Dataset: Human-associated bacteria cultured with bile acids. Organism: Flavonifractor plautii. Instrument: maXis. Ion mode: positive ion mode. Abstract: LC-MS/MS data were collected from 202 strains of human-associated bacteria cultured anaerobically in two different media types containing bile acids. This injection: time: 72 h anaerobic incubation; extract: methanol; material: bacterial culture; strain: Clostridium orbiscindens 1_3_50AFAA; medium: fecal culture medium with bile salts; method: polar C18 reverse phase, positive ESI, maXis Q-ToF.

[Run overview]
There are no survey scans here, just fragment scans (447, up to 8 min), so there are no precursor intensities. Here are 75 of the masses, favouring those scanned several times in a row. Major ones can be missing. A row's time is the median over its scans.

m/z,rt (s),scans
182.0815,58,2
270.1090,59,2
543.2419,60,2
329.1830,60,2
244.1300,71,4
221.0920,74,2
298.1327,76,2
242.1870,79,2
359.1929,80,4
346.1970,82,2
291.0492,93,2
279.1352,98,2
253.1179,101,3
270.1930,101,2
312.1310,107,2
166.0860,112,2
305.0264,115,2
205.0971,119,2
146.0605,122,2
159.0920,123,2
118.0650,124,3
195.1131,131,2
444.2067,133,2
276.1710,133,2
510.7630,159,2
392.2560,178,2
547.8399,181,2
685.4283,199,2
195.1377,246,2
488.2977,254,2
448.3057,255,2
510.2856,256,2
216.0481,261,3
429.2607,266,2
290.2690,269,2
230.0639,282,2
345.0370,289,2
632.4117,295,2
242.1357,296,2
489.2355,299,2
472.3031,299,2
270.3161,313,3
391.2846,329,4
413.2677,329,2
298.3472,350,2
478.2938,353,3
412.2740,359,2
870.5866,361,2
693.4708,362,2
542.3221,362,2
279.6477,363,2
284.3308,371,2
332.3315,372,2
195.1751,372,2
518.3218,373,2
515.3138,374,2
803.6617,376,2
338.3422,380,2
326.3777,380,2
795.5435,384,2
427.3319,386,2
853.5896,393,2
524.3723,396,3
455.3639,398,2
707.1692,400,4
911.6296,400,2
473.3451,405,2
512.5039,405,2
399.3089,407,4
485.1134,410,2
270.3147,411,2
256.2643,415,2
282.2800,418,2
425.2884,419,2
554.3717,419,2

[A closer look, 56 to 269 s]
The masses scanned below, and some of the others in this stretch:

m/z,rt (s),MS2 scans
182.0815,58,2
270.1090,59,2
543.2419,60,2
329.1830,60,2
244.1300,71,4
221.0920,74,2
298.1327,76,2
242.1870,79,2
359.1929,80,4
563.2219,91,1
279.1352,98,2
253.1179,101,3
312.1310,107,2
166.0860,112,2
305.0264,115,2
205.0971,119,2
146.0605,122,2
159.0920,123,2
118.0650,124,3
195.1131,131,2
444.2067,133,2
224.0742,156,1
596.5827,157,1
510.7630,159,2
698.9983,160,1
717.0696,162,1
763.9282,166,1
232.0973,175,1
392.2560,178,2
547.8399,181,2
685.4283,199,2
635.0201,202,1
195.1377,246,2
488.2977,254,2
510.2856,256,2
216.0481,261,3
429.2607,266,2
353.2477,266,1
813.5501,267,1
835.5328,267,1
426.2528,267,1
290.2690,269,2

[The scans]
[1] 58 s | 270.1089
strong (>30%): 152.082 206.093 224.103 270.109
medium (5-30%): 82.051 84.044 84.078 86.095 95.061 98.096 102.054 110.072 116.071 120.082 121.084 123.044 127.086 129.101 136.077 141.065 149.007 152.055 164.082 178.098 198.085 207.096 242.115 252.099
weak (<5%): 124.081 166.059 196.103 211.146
Ion formula C11H16N3O5+; adduct and structure open. Estimated probability 0.99. Likely class: Carboxylic acids and derivatives.
Peak assignments: m/z 270.109 C11H16N3O5+ (precursor); m/z 252.099 C11H14N3O4+ (H2O lost); m/z 242.115 C10H16N3O4+ (CO lost); m/z 224.103 C10H14N3O3+ (CH2O2 lost); m/z 206.093 C10H12N3O2+ (CH2O2 + H2O lost); m/z 178.098 C9H12N3O+ (C2H4O4 lost); m/z 164.082 C8H10N3O+; m/z 152.082 C7H10N3O+; m/z 152.055 C4H10NO5+; m/z 141.065 C6H9N2O2+; m/z 127.086 C6H11N2O+; m/z 123.044 C7H7O2+; m/z 116.071 C5H10NO2+; m/z 110.072 C5H8N3+; m/z 102.054 C4H8NO2+; m/z 98.096 C6H12N+; m/z 95.061 C5H7N2+; m/z 84.044 C4H6NO+

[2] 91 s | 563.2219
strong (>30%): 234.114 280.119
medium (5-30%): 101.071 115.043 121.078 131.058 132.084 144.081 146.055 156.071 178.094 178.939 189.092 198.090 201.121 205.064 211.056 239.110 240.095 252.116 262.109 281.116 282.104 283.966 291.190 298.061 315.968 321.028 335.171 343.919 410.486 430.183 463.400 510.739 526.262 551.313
Fragments with one fitting formula: 144.081 C10H10N+, 101.071 C4H9N2O+.

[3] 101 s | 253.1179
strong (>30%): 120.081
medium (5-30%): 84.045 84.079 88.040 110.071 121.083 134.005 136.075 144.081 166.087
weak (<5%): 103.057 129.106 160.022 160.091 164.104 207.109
C12H17N2O4+; most likely C12H16N2O4 as [M+H]+. No structure assigned. Estimated probability 0.98. Likely class: Carboxylic acids and derivatives.
Peak assignments: m/z 166.087 C9H12NO2+ (C3H5NO2 lost); m/z 144.081 C10H10N+; m/z 136.075 C8H10NO+; m/z 120.081 C8H10N+; m/z 88.040 C3H6NO2+; m/z 84.045 C4H6NO+

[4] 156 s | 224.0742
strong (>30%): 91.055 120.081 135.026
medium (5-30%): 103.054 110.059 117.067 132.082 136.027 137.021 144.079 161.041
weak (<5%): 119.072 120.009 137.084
C11H14NO2S+; most likely C11H13NO2S as [M+H]+. No structure assigned. Estimated probability 0.96. Likely class: Carboxylic acids and derivatives.
Peak assignments: m/z 135.026 C8H7S+ (C3H7NO2 lost); m/z 120.081 C8H10N+; m/z 110.059 C6H8NO+; m/z 103.054 C8H7+; m/z 91.055 C7H7+
Candidates for C11H13NO2S [M+H]+, with the chance of each: 2-benzyl-1,3-thiazolidine-4-carboxylic acid, O=C(O)C1CSC(Cc2ccccc2)N1 0.48; O=C(O)C(CS)N=CCc1ccccc1 (in silico) 0.04; something else 0.48

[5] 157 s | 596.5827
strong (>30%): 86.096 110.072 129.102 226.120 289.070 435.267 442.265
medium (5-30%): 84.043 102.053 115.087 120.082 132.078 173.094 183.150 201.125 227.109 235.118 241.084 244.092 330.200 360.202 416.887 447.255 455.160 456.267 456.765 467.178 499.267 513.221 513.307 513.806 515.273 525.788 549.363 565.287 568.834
Fragments with one fitting formula: 129.102 C6H13N2O+, 115.087 C5H11N2O+, 86.096 C5H12N+. Commonly read as 86.096 (leucine or isoleucine immonium), though other structures fit.

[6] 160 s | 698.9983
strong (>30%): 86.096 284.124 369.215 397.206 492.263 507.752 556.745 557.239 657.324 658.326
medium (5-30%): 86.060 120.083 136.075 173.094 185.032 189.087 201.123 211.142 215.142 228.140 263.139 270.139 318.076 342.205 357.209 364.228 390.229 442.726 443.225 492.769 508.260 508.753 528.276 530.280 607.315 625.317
Fragments with one fitting formula: 86.096 C5H12N+, 86.060 C4H8NO+. Commonly read as 86.096 (leucine or isoleucine immonium), though other structures fit.

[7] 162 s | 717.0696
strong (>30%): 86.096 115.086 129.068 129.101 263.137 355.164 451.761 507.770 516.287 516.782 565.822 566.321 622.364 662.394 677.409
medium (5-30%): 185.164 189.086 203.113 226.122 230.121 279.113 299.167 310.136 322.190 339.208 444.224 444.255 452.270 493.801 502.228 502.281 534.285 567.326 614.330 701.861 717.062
Fragments with one fitting formula: 115.086 C5H11N2O+, 86.096 C5H12N+. Commonly read as 86.096 (leucine or isoleucine immonium), though other structures fit.

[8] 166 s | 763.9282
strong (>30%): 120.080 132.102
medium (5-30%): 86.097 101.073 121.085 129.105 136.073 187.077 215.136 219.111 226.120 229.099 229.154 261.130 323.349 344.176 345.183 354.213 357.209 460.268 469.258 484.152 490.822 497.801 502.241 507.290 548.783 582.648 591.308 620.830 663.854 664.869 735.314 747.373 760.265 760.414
Fragments with one fitting formula: 132.102 C6H14NO2+, 120.080 C8H10N+, 86.097 C5H12N+. Commonly read as 120.080 (phenylalanine immonium), 86.097 (leucine or isoleucine immonium), though other structures fit.

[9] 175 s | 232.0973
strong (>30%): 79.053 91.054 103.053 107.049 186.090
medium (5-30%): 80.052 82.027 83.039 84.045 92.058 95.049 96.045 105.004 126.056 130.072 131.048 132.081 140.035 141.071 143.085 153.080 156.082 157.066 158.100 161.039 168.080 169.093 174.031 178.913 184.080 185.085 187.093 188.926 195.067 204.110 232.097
Ion formula C13H14NO3+; adduct and structure open. Estimated probability 0.98.
Peak assignments: m/z 232.097 C13H14NO3+ (precursor); m/z 143.085 C11H11+ (C2H3NO3 lost); m/z 140.035 C6H6NO3+ (C7H8 lost); m/z 132.081 C9H10N+; m/z 107.049 C7H7O+; m/z 103.053 C8H7+; m/z 96.045 C5H6NO+; m/z 95.049 C6H7O+; m/z 91.054 C7H7+; m/z 84.045 C4H6NO+; m/z 79.053 C6H7+
Candidates for C13H13NO3 [M+H]+, with the chance of each: 3-(4-hydroxyphenyl)-2-pyrrol-1-ylpropanoic acid, O=C(O)C(Cc1ccc(O)cc1)n1cccc1 0.20; something else 0.80

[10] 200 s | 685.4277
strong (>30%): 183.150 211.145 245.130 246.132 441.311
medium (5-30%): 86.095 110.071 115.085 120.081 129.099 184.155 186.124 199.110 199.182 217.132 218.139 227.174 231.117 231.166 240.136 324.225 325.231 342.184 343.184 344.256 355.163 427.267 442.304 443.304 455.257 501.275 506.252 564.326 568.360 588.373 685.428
C36H57N6O7+; most likely C36H56N6O7 as [M+H]+. No structure assigned. Estimated probability 0.96. Likely class: Polypeptides.
Peak assignments: m/z 685.428 C36H57N6O7+ (precursor); m/z 588.373 C31H50N5O6+ (C5H7NO lost); m/z 441.311 C27H41N2O3+; m/z 343.184 C14H25N5O5+•; m/z 342.184 C24H24NO+; m/z 231.117 C18H15+; m/z 211.145 C11H19N2O2+; m/z 186.124 C8H16N3O2+; m/z 183.150 C10H19N2O+; m/z 120.081 C8H10N+; m/z 110.071 C5H8N3+
Candidates for C36H56N6O7 [M+H]+, with the chance of each: CCC(C)C(NC(=O)C(NC(=O)C1CCCN1C(=O)C(Cc1ccccc1)NC(=O)C1CCCN1)C(C)CC)C(=O)NC(C(=O)O)C(C)C 0.13; CCC(C)C(NC(=O)C1CCCN1C(=O)C(Cc1ccccc1)NC(=O)C1CCCN1)C(=O)NC(CC(C)C)C(=O)NC(C(=O)O)C(C)C (in silico) 0.03; something else 0.84

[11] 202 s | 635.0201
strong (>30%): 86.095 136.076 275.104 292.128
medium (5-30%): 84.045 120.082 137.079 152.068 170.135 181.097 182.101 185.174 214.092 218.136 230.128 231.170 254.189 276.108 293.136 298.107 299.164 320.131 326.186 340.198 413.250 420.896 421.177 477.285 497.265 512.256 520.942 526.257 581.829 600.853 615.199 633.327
Fragments with one fitting formula: 136.076 C8H10NO+, 84.045 C4H6NO+. Commonly read as 136.076 (tyrosine immonium), though other structures fit.

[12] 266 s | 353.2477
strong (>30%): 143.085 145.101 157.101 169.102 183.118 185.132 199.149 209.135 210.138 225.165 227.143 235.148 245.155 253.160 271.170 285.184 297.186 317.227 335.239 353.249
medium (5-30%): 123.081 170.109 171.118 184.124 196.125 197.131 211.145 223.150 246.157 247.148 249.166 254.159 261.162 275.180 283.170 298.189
Ion formula C24H33O2+; adduct and structure open. Estimated probability 1.00. Likely class: Steroids and steroid derivatives.
Peak assignments: m/z 353.249 C24H33O2+ (precursor); m/z 317.227 C24H29+ (2 H2O lost); m/z 297.186 C20H25O2+ (C4H8 lost); m/z 285.184 C19H25O2+ (C5H8 lost); m/z 283.170 C19H23O2+ (C5H10 lost); m/z 275.180 C21H23+; m/z 271.170 C18H23O2+ (C6H10 lost); m/z 253.160 C18H21O+; m/z 235.148 C18H19+; m/z 227.143 C16H19O+; m/z 225.165 C17H21+; m/z 199.149 C15H19+; m/z 196.125 C15H16+•; m/z 185.132 C14H17+; m/z 170.109 C13H14+•; m/z 169.102 C13H13+; m/z 157.101 C12H13+; m/z 145.101 C11H13+; m/z 143.085 C11H11+; m/z 123.081 C8H11O+

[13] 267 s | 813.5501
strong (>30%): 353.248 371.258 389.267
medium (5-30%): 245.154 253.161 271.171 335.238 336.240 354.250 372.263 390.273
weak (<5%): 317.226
Ion formula C48H77O10+; adduct and structure open. Estimated probability 1.00. Likely class: Steroids and steroid derivatives.
Peak assignments: m/z 389.267 C24H37O4+; m/z 371.258 C24H35O3+; m/z 353.248 C24H33O2+; m/z 335.238 C24H31O+; m/z 317.226 C24H29+; m/z 245.154 C16H21O2+

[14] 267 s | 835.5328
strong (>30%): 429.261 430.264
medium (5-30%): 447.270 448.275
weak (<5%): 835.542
Ion formula C48H76NaO10+; adduct and structure open. Estimated probability 0.97. Likely class: Steroids and steroid derivatives.

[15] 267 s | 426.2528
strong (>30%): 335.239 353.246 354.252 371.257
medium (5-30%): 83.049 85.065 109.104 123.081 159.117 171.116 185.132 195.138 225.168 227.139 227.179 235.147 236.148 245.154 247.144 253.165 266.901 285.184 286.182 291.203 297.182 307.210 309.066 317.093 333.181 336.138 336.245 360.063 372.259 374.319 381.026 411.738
Fragments with one fitting formula: 171.116 C13H15+, 159.117 C12H15+, 123.081 C8H11O+, 85.065 C5H9O+, 83.049 C5H7O+.

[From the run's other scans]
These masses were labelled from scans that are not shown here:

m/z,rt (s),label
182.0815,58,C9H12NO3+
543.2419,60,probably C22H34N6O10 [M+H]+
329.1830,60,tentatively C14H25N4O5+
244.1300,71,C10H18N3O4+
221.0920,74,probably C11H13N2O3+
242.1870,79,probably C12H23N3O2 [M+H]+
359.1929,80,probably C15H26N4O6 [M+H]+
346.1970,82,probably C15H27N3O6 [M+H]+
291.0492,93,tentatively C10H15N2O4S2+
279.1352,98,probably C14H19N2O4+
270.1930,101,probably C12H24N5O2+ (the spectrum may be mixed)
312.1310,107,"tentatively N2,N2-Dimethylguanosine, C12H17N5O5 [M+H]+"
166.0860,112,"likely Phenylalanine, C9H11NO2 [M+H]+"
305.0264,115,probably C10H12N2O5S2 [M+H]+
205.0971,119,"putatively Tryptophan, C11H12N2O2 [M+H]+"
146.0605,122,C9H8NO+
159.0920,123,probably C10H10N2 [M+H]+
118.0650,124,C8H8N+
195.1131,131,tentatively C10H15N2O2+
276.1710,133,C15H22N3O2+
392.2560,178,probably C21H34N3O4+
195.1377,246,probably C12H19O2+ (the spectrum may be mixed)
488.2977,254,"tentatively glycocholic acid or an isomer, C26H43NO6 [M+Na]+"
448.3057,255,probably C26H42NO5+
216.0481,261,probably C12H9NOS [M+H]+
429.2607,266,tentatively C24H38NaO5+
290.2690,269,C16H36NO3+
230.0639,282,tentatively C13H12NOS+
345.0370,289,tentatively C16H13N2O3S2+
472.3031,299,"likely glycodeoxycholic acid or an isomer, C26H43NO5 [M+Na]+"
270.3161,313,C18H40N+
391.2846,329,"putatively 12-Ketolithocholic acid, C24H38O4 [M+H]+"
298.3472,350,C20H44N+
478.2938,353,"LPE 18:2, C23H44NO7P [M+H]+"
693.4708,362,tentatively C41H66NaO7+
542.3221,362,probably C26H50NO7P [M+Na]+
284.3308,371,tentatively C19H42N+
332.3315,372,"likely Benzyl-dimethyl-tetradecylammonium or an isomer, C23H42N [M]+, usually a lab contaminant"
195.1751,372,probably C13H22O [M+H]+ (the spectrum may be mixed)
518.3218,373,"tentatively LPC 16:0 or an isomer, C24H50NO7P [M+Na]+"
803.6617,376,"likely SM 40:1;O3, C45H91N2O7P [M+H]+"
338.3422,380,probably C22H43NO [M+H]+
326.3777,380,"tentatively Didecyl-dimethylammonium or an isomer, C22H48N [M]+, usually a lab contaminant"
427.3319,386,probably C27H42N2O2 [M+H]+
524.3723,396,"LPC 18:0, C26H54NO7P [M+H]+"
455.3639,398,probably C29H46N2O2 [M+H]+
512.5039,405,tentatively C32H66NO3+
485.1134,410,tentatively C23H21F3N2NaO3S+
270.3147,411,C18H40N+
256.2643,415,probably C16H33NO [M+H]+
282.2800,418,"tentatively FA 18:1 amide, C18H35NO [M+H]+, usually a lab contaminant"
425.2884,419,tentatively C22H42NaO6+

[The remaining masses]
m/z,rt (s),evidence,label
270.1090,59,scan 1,C11H16N3O5+
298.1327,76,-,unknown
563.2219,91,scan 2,unknown
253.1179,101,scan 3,probably C12H16N2O4 [M+H]+
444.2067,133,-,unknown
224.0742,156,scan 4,probably C11H13NO2S [M+H]+
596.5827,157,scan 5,unknown
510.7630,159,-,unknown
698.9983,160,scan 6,unknown
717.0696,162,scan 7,unknown
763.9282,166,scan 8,unknown
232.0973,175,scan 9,C13H14NO3+
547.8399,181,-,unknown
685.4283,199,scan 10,probably C36H56N6O7 [M+H]+
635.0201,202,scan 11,unknown
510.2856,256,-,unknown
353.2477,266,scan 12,C24H33O2+
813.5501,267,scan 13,C48H77O10+
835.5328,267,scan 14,C48H76NaO10+
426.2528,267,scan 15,unknown
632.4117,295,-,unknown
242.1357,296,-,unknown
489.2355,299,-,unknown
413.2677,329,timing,probably [M+Na]+ of the molecule that gives 391.2846 (putatively 12-Ketolithocholic acid)
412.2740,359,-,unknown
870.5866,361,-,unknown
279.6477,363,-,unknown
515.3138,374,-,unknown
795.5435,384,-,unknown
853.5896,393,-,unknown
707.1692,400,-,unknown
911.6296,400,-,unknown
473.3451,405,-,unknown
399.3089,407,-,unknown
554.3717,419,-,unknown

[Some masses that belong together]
- At 329 s, 2 masses probably come from one molecule, putatively 12-Ketolithocholic acid (C24H38O4): 391.2846 [M+H]+ and 413.2677 [M+Na]+.